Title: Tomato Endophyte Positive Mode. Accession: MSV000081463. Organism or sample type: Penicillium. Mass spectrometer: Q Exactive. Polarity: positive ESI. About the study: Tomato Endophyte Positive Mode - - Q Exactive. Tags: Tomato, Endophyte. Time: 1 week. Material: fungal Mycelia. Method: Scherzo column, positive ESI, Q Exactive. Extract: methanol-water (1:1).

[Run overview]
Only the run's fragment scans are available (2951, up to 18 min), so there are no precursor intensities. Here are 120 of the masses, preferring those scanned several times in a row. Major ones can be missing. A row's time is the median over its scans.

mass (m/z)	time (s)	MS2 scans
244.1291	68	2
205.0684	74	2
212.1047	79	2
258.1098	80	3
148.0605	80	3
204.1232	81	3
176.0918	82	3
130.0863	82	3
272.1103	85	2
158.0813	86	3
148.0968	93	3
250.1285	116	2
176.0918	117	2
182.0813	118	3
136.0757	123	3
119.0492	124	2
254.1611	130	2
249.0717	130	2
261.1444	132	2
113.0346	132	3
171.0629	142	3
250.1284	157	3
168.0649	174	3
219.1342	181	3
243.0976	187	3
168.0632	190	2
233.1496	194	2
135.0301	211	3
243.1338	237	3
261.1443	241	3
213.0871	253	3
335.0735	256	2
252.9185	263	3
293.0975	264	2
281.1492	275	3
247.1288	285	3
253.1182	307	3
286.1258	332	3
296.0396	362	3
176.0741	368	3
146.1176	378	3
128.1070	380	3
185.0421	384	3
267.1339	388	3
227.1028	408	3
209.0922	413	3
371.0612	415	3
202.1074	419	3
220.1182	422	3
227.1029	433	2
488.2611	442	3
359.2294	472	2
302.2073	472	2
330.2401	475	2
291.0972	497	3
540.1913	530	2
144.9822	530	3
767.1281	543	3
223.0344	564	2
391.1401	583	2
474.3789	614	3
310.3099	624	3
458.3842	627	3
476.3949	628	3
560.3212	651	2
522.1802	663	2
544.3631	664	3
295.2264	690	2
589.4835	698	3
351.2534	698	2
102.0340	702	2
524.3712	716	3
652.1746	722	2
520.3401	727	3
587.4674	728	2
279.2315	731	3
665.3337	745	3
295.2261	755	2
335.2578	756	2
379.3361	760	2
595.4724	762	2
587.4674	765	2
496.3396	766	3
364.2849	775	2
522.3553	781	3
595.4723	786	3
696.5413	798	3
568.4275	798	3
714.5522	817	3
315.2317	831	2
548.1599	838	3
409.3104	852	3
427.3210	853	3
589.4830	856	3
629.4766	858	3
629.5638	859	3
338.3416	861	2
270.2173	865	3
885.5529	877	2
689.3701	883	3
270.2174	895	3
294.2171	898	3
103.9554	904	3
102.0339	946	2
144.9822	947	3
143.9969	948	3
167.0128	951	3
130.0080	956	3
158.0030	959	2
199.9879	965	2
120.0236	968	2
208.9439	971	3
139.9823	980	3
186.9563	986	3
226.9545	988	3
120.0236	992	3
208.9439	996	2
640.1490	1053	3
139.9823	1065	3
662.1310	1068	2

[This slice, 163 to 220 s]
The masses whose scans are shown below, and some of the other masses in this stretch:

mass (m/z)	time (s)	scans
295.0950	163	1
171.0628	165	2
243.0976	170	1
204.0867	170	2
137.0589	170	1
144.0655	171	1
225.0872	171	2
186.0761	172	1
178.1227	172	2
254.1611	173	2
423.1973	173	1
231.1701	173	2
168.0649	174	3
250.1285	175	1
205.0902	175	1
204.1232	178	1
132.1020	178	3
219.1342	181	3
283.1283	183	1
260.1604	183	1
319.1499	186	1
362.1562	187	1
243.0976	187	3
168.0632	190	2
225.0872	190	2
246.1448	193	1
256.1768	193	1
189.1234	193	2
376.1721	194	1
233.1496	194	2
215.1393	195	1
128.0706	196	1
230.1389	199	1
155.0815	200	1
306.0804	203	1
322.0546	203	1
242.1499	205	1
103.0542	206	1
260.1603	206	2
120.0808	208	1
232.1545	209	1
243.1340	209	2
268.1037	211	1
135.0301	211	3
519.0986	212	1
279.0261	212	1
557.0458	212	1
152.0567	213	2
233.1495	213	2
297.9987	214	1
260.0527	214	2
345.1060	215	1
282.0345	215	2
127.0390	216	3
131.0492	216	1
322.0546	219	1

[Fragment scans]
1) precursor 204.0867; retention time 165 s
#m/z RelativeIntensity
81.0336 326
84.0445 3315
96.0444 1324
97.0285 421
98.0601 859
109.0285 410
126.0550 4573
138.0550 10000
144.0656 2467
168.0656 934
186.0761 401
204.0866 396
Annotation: Ion formula C8H14NO5+; adduct and structure open.
Annotated peaks: m/z 204.0866 C8H14NO5+ precursor | m/z 186.0761 C8H12NO4+ loss of H2O | m/z 168.0656 C8H10NO3+ loss of 2 H2O | m/z 144.0656 C6H10NO3+ loss of C2H4O2 | m/z 138.0550 C7H8NO2+ | m/z 126.0550 C6H8NO2+ loss of C2H6O3 | m/z 109.0285 C6H5O2+ | m/z 98.0601 C5H8NO+ | m/z 97.0285 C5H5O2+ | m/z 96.0444 C5H6NO+ | m/z 84.0445 C4H6NO+

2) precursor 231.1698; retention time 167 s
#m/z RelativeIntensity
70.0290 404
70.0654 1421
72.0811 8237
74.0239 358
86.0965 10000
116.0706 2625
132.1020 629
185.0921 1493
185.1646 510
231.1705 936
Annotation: Likely formula C11H22N2O3 ([M+H]+, ion C11H23N2O3+).
Annotated peaks: m/z 231.1705 C11H23N2O3+ precursor | m/z 185.1646 C10H21N2O+ loss of CH2O2 | m/z 132.1020 C6H14NO2+ loss of C5H9NO | m/z 116.0706 C5H10NO2+ | m/z 86.0965 C5H12N+ | m/z 72.0811 C4H10N+ | m/z 70.0654 C4H8N+ | m/z 70.0290 C3H4NO+

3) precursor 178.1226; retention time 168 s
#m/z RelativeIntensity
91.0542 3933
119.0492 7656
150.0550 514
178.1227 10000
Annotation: Ion formula C11H16NO+; adduct and structure open.
Possible structures for C11H16NO [M]+ (probability): 12% [(E)-2-(4-hydroxyphenyl)ethenyl]-trimethylazanium, C[N+](C)(C)C=Cc1ccc(O)cc1 | 10% trimethyl(phenacyl)azanium, C[N+](C)(C)CC(=O)c1ccccc1 | 6% trimethyl-(4-methylbenzoyl)azanium, Cc1ccc(C(=O)[N+](C)(C)C)cc1 | 5% (2-formylphenyl)methyl-trimethylazanium, C[N+](C)(C)Cc1ccccc1C=O | 67% other
Annotated peaks: m/z 178.1227 C11H16NO+ precursor | m/z 119.0492 C8H7O+ loss of C3H9N | m/z 91.0542 C7H7+ loss of C4H9NO

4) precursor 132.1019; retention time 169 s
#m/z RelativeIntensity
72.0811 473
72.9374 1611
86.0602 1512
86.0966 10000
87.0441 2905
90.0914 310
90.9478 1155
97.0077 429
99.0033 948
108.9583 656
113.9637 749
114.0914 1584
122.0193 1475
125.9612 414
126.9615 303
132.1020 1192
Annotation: Ion formula C6H14NO2+; adduct and structure open. Class: Carboxylic acids and derivatives. Possibly formed in the source.
Annotated peaks: m/z 132.1020 C6H14NO2+ precursor | m/z 114.0914 C6H12NO+ loss of H2O | m/z 87.0441 C4H7O2+ loss of C2H7N | m/z 86.0966 C5H12N+ loss of CH2O2 | m/z 86.0602 C4H8NO+ loss of C2H6O | m/z 72.0811 C4H10N+ loss of C2H4O2

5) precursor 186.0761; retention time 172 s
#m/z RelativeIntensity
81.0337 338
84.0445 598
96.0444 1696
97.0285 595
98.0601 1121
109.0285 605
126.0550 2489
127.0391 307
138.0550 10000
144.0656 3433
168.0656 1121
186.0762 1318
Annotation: Ion formula C8H12NO4+; adduct and structure open. Class: Organooxygen compounds.
Annotated peaks: m/z 186.0762 C8H12NO4+ precursor | m/z 168.0656 C8H10NO3+ loss of H2O | m/z 144.0656 C6H10NO3+ loss of C2H2O | m/z 138.0550 C7H8NO2+ loss of CH4O2 | m/z 126.0550 C6H8NO2+ loss of C2H4O2 | m/z 109.0285 C6H5O2+ loss of C2H7NO2 | m/z 98.0601 C5H8NO+ loss of C3H4O3 | m/z 97.0285 C5H5O2+ loss of C3H7NO2 | m/z 96.0444 C5H6NO+ loss of C3H6O3 | m/z 84.0445 C4H6NO+

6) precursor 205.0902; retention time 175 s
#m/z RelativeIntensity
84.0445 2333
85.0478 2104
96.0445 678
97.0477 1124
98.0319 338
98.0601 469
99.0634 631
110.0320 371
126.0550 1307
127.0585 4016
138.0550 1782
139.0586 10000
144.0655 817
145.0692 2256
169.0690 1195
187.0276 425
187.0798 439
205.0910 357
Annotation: Ion formula C8H14NO5+; adduct and structure open. What was isolated is the M+1 isotope of that ion.

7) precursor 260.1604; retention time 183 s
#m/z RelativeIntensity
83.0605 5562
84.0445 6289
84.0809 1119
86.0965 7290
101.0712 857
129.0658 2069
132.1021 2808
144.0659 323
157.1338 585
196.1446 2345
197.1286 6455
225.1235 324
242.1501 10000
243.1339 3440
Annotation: Likely formula C11H21N3O4 ([M+H]+, ion C11H22N3O4+). Class: Carboxylic acids and derivatives.
Possible structures for C11H21N3O4 [M+H]+ (probability): 10% Gln-Ile, CCC(C)C(NC(=O)C(N)CCC(N)=O)C(=O)O | 6% Gln-Leu, CC(C)CC(NC(=O)C(N)CCC(N)=O)C(=O)O | 84% other
Annotated peaks: m/z 243.1339 C11H19N2O4+ loss of NH3 | m/z 242.1501 C11H20N3O3+ loss of H2O | m/z 197.1286 C10H17N2O2+ loss of CH5NO2 | m/z 196.1446 C10H18N3O+ loss of CH2O2 + H2O | m/z 157.1338 C8H17N2O+ | m/z 132.1021 C6H14NO2+ | m/z 129.0658 C5H9N2O2+ | m/z 101.0712 C4H9N2O+ | m/z 86.0965 C5H12N+ | m/z 84.0809 C5H10N+ | m/z 84.0445 C4H6NO+ | m/z 83.0605 C4H7N2+

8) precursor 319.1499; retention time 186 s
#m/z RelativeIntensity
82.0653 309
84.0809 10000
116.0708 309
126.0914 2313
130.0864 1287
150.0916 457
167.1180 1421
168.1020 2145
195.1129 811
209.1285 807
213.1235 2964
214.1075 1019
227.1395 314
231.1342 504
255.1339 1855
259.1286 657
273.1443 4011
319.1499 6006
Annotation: Likely formula C13H22N2O7 ([M+H]+, ion C13H23N2O7+). Class: Carboxylic acids and derivatives.
Possible structures for C13H22N2O7 [M+H]+ (probability): 20% CC(=O)NC(CCCCNC(CCC(=O)O)C(=O)O)C(=O)O (in silico) | 4% CC(=O)NCCCCC(NC(CCC(=O)O)C(=O)O)C(=O)O (in silico) | 76% other
Annotated peaks: m/z 319.1499 C13H23N2O7+ precursor | m/z 273.1443 C12H21N2O5+ loss of CH2O2 | m/z 259.1286 C11H19N2O5+ loss of C2H4O2 | m/z 255.1339 C12H19N2O4+ loss of CH2O2 + H2O | m/z 231.1342 C10H19N2O4+ loss of C3H4O3 | m/z 214.1075 C10H16NO4+ | m/z 213.1235 C10H17N2O3+ | m/z 209.1285 C11H17N2O2+ | m/z 195.1129 C10H15N2O2+ | m/z 168.1020 C9H14NO2+ | m/z 167.1180 C9H15N2O+ | m/z 150.0916 C9H12NO+ | m/z 130.0864 C6H12NO2+ | m/z 126.0914 C7H12NO+ | m/z 84.0809 C5H10N+

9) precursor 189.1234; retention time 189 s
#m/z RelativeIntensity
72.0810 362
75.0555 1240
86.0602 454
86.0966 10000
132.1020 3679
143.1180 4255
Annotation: Likely formula C8H16N2O3 ([M+H]+, ion C8H17N2O3+).
Possible structures for C8H16N2O3 [M+H]+ (probability): 12% Gly-Ile, CCC(C)C(NC(=O)CN)C(=O)O | 12% Gly-Leu, CC(C)CC(NC(=O)CN)C(=O)O | 76% other
Annotated peaks: m/z 143.1180 C7H15N2O+ loss of CH2O2 | m/z 132.1020 C6H14NO2+ loss of C2H3NO | m/z 86.0966 C5H12N+ | m/z 86.0602 C4H8NO+ | m/z 75.0555 C2H7N2O+

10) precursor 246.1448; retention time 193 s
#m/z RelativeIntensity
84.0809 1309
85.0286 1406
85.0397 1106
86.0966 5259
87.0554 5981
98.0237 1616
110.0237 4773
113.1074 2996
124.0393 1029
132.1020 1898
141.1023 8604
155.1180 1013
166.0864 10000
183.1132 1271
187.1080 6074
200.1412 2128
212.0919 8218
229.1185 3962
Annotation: Likely formula C10H19N3O4 ([M+H]+, ion C10H20N3O4+). Class: Carboxylic acids and derivatives.
Possible structures for C10H19N3O4 [M+H]+ (probability): 18% Asparaginyl-Isoleucine, CCC(C)C(NC(=O)C(N)CC(N)=O)C(=O)O | 4% Asn-Leu, CC(C)CC(NC(=O)C(N)CC(N)=O)C(=O)O | 78% other
Annotated peaks: m/z 229.1185 C10H17N2O4+ loss of NH3 | m/z 187.1080 C8H15N2O3+ loss of C2H5NO | m/z 183.1132 C9H15N2O2+ loss of CH5NO2 | m/z 166.0864 C9H12NO2+ | m/z 155.1180 C8H15N2O+ loss of C2H5NO3 | m/z 141.1023 C7H13N2O+ | m/z 132.1020 C6H14NO2+ | m/z 124.0393 C6H6NO2+ | m/z 113.1074 C6H13N2+ | m/z 110.0237 C5H4NO2+ | m/z 98.0237 C4H4NO2+ | m/z 87.0554 C3H7N2O+ | m/z 86.0966 C5H12N+ | m/z 85.0397 C3H5N2O+ | m/z 85.0286 C4H5O2+ | m/z 84.0809 C5H10N+

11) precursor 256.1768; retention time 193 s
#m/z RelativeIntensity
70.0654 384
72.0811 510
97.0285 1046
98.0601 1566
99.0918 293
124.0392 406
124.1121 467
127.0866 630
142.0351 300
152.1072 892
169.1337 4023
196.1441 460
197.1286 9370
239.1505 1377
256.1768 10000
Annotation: Likely formula C11H21N5O2 ([M+H]+, ion C11H22N5O2+). Class: Carboxylic acids and derivatives.
Possible structures for C11H21N5O2 [M+H]+ (probability): 20% CC(C)C1NC(=O)C(CCCNC(=N)N)NC1=O (in silico) | 80% other
Annotated peaks: m/z 256.1768 C11H22N5O2+ precursor | m/z 239.1505 C11H19N4O2+ loss of NH3 | m/z 197.1286 C10H17N2O2+ loss of CH5N3 | m/z 196.1441 C10H18N3O+ loss of CH4N2O | m/z 169.1337 C9H17N2O+ loss of C2H5N3O | m/z 152.1072 C9H14NO+ | m/z 127.0866 C6H11N2O+ | m/z 124.1121 C8H14N+ | m/z 124.0392 C6H6NO2+ | m/z 98.0601 C5H8NO+ | m/z 97.0285 C5H5O2+ | m/z 72.0811 C4H10N+ | m/z 70.0654 C4H8N+

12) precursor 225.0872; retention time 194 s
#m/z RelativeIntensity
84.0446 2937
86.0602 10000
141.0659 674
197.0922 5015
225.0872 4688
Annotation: Ion formula C10H13N2O4+; adduct and structure open.
Annotated peaks: m/z 225.0872 C10H13N2O4+ precursor | m/z 197.0922 C9H13N2O3+ loss of CO | m/z 141.0659 C6H9N2O2+ loss of C4H4O2 | m/z 86.0602 C4H8NO+ | m/z 84.0446 C4H6NO+

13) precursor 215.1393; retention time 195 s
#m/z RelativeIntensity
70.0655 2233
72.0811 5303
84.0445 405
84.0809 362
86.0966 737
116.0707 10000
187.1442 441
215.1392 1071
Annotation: [M+H]+, C10H18N2O3, CC(C)C(N)C(=O)N1CCCC1C(=O)O, Valylproline [level 2].
Annotated peaks: m/z 215.1392 C10H19N2O3+ precursor | m/z 116.0707 C5H10NO2+ (*N1CCCC1C(=O)O) | m/z 86.0966 C5H12N+ | m/z 84.0809 C5H10N+ | m/z 84.0445 C4H6NO+ | m/z 72.0811 C4H10N+ valine immonium | m/z 70.0655 C4H8N+ pyrrolinium (proline/pyrrolidine immonium)

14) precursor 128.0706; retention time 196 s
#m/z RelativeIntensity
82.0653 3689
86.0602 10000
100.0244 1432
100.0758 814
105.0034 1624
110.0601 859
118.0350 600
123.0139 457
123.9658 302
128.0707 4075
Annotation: Ion formula C6H10NO2+; adduct and structure open.
Annotated peaks: m/z 128.0707 C6H10NO2+ precursor | m/z 110.0601 C6H8NO+ loss of H2O | m/z 100.0758 C5H10NO+ loss of CO | m/z 86.0602 C4H8NO+ loss of C2H2O | m/z 82.0653 C5H8N+ loss of CH2O2

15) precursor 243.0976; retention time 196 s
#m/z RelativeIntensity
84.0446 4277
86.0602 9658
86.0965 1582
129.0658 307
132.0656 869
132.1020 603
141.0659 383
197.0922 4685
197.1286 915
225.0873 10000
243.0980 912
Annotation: Level 3: related to the [M+H]+ ion of PyroGlu-Pro, O=C1CCC(C(=O)N2CCCC2C(=O)O)N1, with +O (+15.9949 Da). 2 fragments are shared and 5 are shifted. Ion C10H15N2O5+, neutral C10H14N2O5. The scaffold is a hypothesis.
Annotated peaks: m/z 243.0980 C10H15N2O5+ precursor | m/z 225.0873 C10H13N2O4+ loss of H2O | m/z 197.0922 C9H13N2O3+ loss of CH2O2 | m/z 132.0656 C5H10NO3+ | m/z 86.0965 C5H12N+ | m/z 86.0602 C4H8NO+ | m/z 84.0446 C4H6NO+

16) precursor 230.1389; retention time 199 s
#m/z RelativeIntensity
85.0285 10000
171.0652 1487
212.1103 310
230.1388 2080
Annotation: acylcarnitine; CAR 4:1; C11H19NO4; [M+H]+. The chain is known only by its carbons and double bonds.
Annotated peaks: m/z 230.1388 C11H20NO4+ precursor | m/z 171.0652 C8H11O4+ loss of C3H9N | m/z 85.0285 C4H5O2+

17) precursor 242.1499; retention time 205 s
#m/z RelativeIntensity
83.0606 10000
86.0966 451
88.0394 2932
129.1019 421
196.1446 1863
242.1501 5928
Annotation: Ion formula C11H20N3O3+; adduct and structure open. Class: Carboxylic acids and derivatives.
Annotated peaks: m/z 242.1501 C11H20N3O3+ precursor | m/z 196.1446 C10H18N3O+ loss of CH2O2 | m/z 129.1019 C6H13N2O+ | m/z 88.0394 C3H6NO2+ | m/z 86.0966 C5H12N+ | m/z 83.0606 C4H7N2+

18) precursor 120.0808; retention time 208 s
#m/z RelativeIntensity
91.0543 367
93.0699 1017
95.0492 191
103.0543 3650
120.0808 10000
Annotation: Ion formula C8H10N+; adduct and structure open.
Annotated peaks: m/z 120.0808 C8H10N+ precursor | m/z 103.0543 C8H7+ loss of NH3 | m/z 93.0699 C7H9+ loss of HCN | m/z 91.0543 C7H7+ loss of CH3N

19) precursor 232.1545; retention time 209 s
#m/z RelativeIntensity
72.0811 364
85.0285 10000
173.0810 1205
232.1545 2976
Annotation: [M+H]+ of CAR 4:0, C11H21NO4 (rule-based lipid annotation).
Annotated peaks: m/z 232.1545 C11H22NO4+ precursor | m/z 173.0810 C8H13O4+ loss of C3H9N | m/z 85.0285 C4H5O2+

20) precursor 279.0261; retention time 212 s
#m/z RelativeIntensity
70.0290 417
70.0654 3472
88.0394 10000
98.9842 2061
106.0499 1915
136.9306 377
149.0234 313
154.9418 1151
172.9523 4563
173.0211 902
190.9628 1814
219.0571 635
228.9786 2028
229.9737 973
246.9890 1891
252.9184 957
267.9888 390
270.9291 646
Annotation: Fragments with one fitting formula: 70.0654 C4H8N+.

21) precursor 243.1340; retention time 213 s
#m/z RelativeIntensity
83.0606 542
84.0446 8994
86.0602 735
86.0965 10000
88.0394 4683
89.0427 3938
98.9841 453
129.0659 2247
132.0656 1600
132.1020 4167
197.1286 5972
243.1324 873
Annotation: Likely formula C11H18N2O4 ([M+H]+, ion C11H19N2O4+). Class: Carboxylic acids and derivatives.
Possible structures for C11H18N2O4 [M+H]+ (probability): 6% 3-(5-butan-2-yl-3,6-dioxopiperazin-2-yl)propanoic acid, CCC(C)C1NC(=O)C(CCC(=O)O)NC1=O | 6% PyroglutamylIsoleucine, CCC(C)C(NC(=O)C1CCC(=O)N1)C(=O)O | 5% Pyroglutamylleucine, CC(C)CC(NC(=O)C1CCC(=O)N1)C(=O)O | 83% other
Annotated peaks: m/z 243.1324 C11H19N2O4+ precursor | m/z 197.1286 C10H17N2O2+ loss of CH2O2 | m/z 132.1020 C6H14NO2+ | m/z 132.0656 C5H10NO3+ | m/z 129.0659 C5H9N2O2+ | m/z 88.0394 C3H6NO2+ | m/z 86.0965 C5H12N+ | m/z 86.0602 C4H8NO+ | m/z 84.0446 C4H6NO+ | m/z 83.0606 C4H7N2+

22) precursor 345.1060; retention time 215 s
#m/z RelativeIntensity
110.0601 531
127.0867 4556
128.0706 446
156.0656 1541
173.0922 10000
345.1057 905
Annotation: Likely formula C10H21N2O9P ([M+H]+, ion C10H22N2O9P+).
Possible structures for C10H21N2O9P [M+H]+ (probability): 21% NC(CCC(=O)NCCOP(=O)(O)OCC(O)CO)C(=O)O (in silico) | 79% other
Annotated peaks: m/z 345.1057 C10H22N2O9P+ precursor | m/z 173.0922 C7H13N2O3+ | m/z 156.0656 C7H10NO3+ | m/z 128.0706 C6H10NO2+ | m/z 127.0867 C6H11N2O+ | m/z 110.0601 C6H8NO+

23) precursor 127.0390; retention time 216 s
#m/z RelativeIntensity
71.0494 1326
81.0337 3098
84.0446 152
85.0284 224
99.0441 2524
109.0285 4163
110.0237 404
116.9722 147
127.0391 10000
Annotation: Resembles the [M+H]+ spectrum of patulin (O=C1C=C2C(=CCOC2O)O1, m/z 155.0339); the precursor differs by -CO. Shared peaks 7, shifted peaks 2. Likely C6H6O3, observed as [M+H]+. The scaffold is a hypothesis.
Annotated peaks: m/z 127.0391 C6H7O3+ precursor | m/z 109.0285 C6H5O2+ loss of H2O | m/z 99.0441 C5H7O2+ loss of CO | m/z 85.0284 C4H5O2+ loss of C2H2O | m/z 81.0337 C5H5O+ loss of CH2O2 | m/z 71.0494 C4H7O+ loss of C2O2

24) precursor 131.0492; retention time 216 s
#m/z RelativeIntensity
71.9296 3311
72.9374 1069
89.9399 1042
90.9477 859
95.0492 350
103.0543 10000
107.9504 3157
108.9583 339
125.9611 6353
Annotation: C9H8O2, seen as [M+H-H2O]+. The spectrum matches Cinnamic acid, c1ccccc1C=CC(=O)O (MSI level 2).
Annotated peaks: m/z 103.0543 C8H7+ loss of CO

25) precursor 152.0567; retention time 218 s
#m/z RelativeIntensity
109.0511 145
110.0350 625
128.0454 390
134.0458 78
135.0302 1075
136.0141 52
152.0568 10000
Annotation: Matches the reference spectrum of guanine. Formula C5H5N5O, ion [M+H]+, structure Nc1nc(=O)c2[nH]cnc2[nH]1. Class: Imidazopyrimidines.
Annotated peaks: m/z 152.0568 C5H6N5O+ precursor | m/z 135.0302 C5H3N4O+ loss of NH3 | m/z 134.0458 C5H4N5+ loss of H2O | m/z 110.0350 C4H4N3O+ loss of CH2N2 | m/z 109.0511 C4H5N4+ loss of HNCO

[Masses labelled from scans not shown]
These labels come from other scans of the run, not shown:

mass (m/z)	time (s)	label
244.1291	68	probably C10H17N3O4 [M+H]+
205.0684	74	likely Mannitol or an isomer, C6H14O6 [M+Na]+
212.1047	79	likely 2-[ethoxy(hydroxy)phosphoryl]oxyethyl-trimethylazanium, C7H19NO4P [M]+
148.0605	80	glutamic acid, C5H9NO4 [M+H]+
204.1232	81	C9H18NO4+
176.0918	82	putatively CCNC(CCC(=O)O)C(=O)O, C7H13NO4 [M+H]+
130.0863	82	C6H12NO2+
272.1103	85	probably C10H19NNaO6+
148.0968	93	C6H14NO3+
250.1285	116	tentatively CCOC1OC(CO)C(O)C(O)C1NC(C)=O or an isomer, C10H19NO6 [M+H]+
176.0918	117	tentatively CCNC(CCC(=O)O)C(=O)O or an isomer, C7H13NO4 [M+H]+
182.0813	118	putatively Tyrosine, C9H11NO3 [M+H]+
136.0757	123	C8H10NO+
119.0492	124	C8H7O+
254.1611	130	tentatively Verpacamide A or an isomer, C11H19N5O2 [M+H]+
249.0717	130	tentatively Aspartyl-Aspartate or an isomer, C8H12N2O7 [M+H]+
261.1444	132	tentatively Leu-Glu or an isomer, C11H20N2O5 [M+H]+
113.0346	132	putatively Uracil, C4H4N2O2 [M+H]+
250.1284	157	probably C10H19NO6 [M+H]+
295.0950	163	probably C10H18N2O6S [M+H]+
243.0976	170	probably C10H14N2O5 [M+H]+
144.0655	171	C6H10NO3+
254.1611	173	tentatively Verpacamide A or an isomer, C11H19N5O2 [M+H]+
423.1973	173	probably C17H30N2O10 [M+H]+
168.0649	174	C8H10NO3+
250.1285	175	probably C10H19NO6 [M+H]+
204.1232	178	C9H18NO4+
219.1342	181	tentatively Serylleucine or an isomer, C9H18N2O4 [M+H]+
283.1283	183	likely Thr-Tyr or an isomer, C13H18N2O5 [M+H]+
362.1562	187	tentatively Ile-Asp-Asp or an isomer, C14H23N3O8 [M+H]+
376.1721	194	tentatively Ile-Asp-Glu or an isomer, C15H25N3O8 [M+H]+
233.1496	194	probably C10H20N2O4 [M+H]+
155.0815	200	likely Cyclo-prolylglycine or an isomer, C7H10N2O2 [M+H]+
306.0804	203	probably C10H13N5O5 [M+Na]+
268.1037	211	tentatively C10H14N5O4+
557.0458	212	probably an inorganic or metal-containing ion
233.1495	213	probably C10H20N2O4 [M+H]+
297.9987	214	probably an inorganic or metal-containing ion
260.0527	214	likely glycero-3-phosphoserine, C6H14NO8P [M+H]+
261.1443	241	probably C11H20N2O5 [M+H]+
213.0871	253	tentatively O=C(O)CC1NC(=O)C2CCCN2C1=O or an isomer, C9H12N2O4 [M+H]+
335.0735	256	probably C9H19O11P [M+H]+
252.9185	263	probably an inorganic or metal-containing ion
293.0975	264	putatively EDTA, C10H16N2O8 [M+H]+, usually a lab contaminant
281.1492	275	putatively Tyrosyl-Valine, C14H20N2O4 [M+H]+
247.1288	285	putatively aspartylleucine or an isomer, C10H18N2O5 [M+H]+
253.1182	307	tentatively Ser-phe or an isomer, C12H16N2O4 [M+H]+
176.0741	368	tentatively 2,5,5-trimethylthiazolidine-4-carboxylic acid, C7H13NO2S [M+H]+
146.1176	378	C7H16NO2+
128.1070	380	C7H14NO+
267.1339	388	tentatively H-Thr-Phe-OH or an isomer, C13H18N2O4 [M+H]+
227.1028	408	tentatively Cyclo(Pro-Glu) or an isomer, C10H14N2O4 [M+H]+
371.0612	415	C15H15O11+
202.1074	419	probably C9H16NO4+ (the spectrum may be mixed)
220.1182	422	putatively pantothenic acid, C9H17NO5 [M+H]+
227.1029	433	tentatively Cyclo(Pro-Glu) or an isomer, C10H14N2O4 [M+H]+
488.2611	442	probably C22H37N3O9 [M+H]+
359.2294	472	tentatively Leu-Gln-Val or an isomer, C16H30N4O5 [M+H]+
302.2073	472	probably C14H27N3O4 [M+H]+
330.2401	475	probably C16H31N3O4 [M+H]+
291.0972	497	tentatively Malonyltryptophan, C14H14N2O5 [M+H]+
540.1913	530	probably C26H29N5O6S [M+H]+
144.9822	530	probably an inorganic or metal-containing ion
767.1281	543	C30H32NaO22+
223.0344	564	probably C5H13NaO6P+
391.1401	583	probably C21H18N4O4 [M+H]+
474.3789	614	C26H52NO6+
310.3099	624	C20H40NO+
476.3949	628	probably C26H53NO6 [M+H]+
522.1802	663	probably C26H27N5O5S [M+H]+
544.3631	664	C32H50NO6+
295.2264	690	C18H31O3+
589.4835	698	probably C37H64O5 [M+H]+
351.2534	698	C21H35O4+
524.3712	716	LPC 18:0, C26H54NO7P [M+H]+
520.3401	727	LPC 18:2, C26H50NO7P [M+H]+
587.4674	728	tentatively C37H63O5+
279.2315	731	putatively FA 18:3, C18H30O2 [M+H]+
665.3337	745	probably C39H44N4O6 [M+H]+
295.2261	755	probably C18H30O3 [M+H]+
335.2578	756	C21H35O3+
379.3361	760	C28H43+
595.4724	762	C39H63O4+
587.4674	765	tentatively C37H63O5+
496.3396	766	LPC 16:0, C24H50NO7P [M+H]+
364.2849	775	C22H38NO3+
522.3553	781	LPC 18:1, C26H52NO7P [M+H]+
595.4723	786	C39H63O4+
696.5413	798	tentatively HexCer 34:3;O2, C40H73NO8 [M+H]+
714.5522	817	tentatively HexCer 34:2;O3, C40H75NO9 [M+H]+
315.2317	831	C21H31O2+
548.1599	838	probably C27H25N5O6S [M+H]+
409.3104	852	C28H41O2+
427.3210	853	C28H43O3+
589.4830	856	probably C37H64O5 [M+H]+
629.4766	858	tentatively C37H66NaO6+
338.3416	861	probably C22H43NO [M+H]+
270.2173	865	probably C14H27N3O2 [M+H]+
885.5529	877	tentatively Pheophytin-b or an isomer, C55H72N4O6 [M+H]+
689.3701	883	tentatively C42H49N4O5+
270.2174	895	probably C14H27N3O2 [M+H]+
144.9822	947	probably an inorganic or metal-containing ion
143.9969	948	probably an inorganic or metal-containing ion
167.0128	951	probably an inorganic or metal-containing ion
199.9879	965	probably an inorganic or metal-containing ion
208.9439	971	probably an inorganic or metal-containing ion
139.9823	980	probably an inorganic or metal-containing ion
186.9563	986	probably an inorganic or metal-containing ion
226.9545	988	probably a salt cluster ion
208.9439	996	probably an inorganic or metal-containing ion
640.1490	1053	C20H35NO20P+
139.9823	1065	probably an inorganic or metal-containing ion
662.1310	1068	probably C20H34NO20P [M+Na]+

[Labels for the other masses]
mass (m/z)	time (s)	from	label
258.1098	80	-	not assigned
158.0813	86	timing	probably [M+H-H2O]+ of the molecule that gives 176.0918 (putatively CCNC(CCC(=O)O)C(=O)O)
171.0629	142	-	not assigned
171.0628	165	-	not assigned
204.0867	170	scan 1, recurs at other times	C8H14NO5+ (perhaps background, or a peak's tail)
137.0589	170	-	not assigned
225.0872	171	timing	probably [M+H-H2O]+ of the molecule that gives 243.0976 (C10H14N2O5)
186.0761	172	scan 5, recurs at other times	C8H12NO4+ (perhaps background, or a peak's tail)
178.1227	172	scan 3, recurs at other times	C11H16NO+ (perhaps background, or a peak's tail)
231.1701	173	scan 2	probably C11H22N2O3 [M+H]+
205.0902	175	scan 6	perhaps an isotope peak of C8H14NO5+
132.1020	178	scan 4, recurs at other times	C6H14NO2+ (perhaps background, or a peak's tail)
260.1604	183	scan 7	probably C11H21N3O4 [M+H]+
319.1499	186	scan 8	probably C13H22N2O7 [M+H]+
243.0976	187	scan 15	probably C10H14N2O5 [M+H]+
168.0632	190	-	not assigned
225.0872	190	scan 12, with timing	probably [M+H-H2O]+ of the molecule that gives 243.0976 (C10H14N2O5)
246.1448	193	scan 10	probably C10H19N3O4 [M+H]+
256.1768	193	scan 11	probably C11H21N5O2 [M+H]+
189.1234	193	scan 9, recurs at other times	probably C8H16N2O3 [M+H]+ (perhaps background, or a peak's tail)
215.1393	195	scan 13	putatively Valylproline, C10H18N2O3 [M+H]+
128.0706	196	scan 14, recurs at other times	C6H10NO2+ (perhaps background, or a peak's tail)
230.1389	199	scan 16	CAR 4:1, C11H19NO4 [M+H]+
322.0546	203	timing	probably [M+K]+ of the molecule that gives 306.0804 (C10H13N5O5)
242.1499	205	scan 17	C11H20N3O3+
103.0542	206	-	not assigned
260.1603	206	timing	probably [M+NH4]+ of the molecule that gives 243.1340 (C11H18N2O4)
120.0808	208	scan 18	C8H10N+
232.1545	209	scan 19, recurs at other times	CAR 4:0, C11H21NO4 [M+H]+ (perhaps background, or a peak's tail)
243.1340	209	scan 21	probably C11H18N2O4 [M+H]+
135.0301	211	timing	probably [M+H-NH3]+ of the molecule that gives 152.0567 (putatively guanine)
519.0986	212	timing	probably [2M+H]+ of the molecule that gives 260.0527 (likely glycero-3-phosphoserine)
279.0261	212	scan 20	not assigned
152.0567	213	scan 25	putatively guanine, C5H5N5O [M+H]+
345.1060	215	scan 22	probably C10H21N2O9P [M+H]+
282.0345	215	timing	probably [M+Na]+ of the molecule that gives 260.0527 (likely glycero-3-phosphoserine)
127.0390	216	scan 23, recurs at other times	probably C6H6O3 [M+H]+ (perhaps background, or a peak's tail)
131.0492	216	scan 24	putatively Cinnamic acid, C9H8O2 [M+H-H2O]+
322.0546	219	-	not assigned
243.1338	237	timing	probably [M+H-H2O]+ of the molecule that gives 261.1443 (C11H20N2O5)
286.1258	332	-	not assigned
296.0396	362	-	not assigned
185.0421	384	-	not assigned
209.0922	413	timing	probably [M+H-H2O]+ of the molecule that gives 227.1028 (tentatively Cyclo(Pro-Glu) or an isomer)
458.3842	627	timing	probably [M+H-H2O]+ of the molecule that gives 476.3949 (C26H53NO6)
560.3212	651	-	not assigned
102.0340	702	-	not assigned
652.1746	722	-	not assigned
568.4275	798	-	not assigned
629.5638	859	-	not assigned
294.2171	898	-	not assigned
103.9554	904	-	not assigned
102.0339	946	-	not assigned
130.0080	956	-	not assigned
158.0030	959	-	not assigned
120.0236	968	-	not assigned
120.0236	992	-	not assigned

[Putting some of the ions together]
- At 82 s, 2 masses probably come from one molecule, putatively CCNC(CCC(=O)O)C(=O)O (C7H13NO4): 176.0918 [M+H]+ and 158.0813 [M+H-H2O]+.
- At 170 s, 2 masses probably come from one molecule, C10H14N2O5: 243.0976 [M+H]+ and 225.0872 [M+H-H2O]+.
- At 187 s, 2 masses probably come from one molecule, C10H14N2O5: 243.0976 [M+H]+ and 225.0872 [M+H-H2O]+.
- At 203 s, 2 masses probably come from one molecule, C10H13N5O5: 306.0804 [M+Na]+ and 322.0546 [M+K]+.
- At 209 s, 2 masses probably come from one molecule, C11H18N2O4: 243.1340 [M+H]+ and 260.1603 [M+NH4]+.
- At 213 s, 2 masses probably come from one molecule, putatively guanine (C5H5N5O): 152.0567 [M+H]+ and 135.0301 [M+H-NH3]+.
- At 214 s, 3 masses probably come from one molecule, likely glycero-3-phosphoserine (C6H14NO8P): 260.0527 [M+H]+, 282.0345 [M+Na]+ and 519.0986 [2M+H]+.
- At 241 s, 2 masses probably come from one molecule, C11H20N2O5: 261.1443 [M+H]+ and 243.1338 [M+H-H2O]+.
- At 408 s, 2 masses probably come from one molecule, tentatively Cyclo(Pro-Glu) or an isomer (C10H14N2O4): 227.1028 [M+H]+ and 209.0922 [M+H-H2O]+.
- At 628 s, 2 masses probably come from one molecule, C26H53NO6: 476.3949 [M+H]+ and 458.3842 [M+H-H2O]+.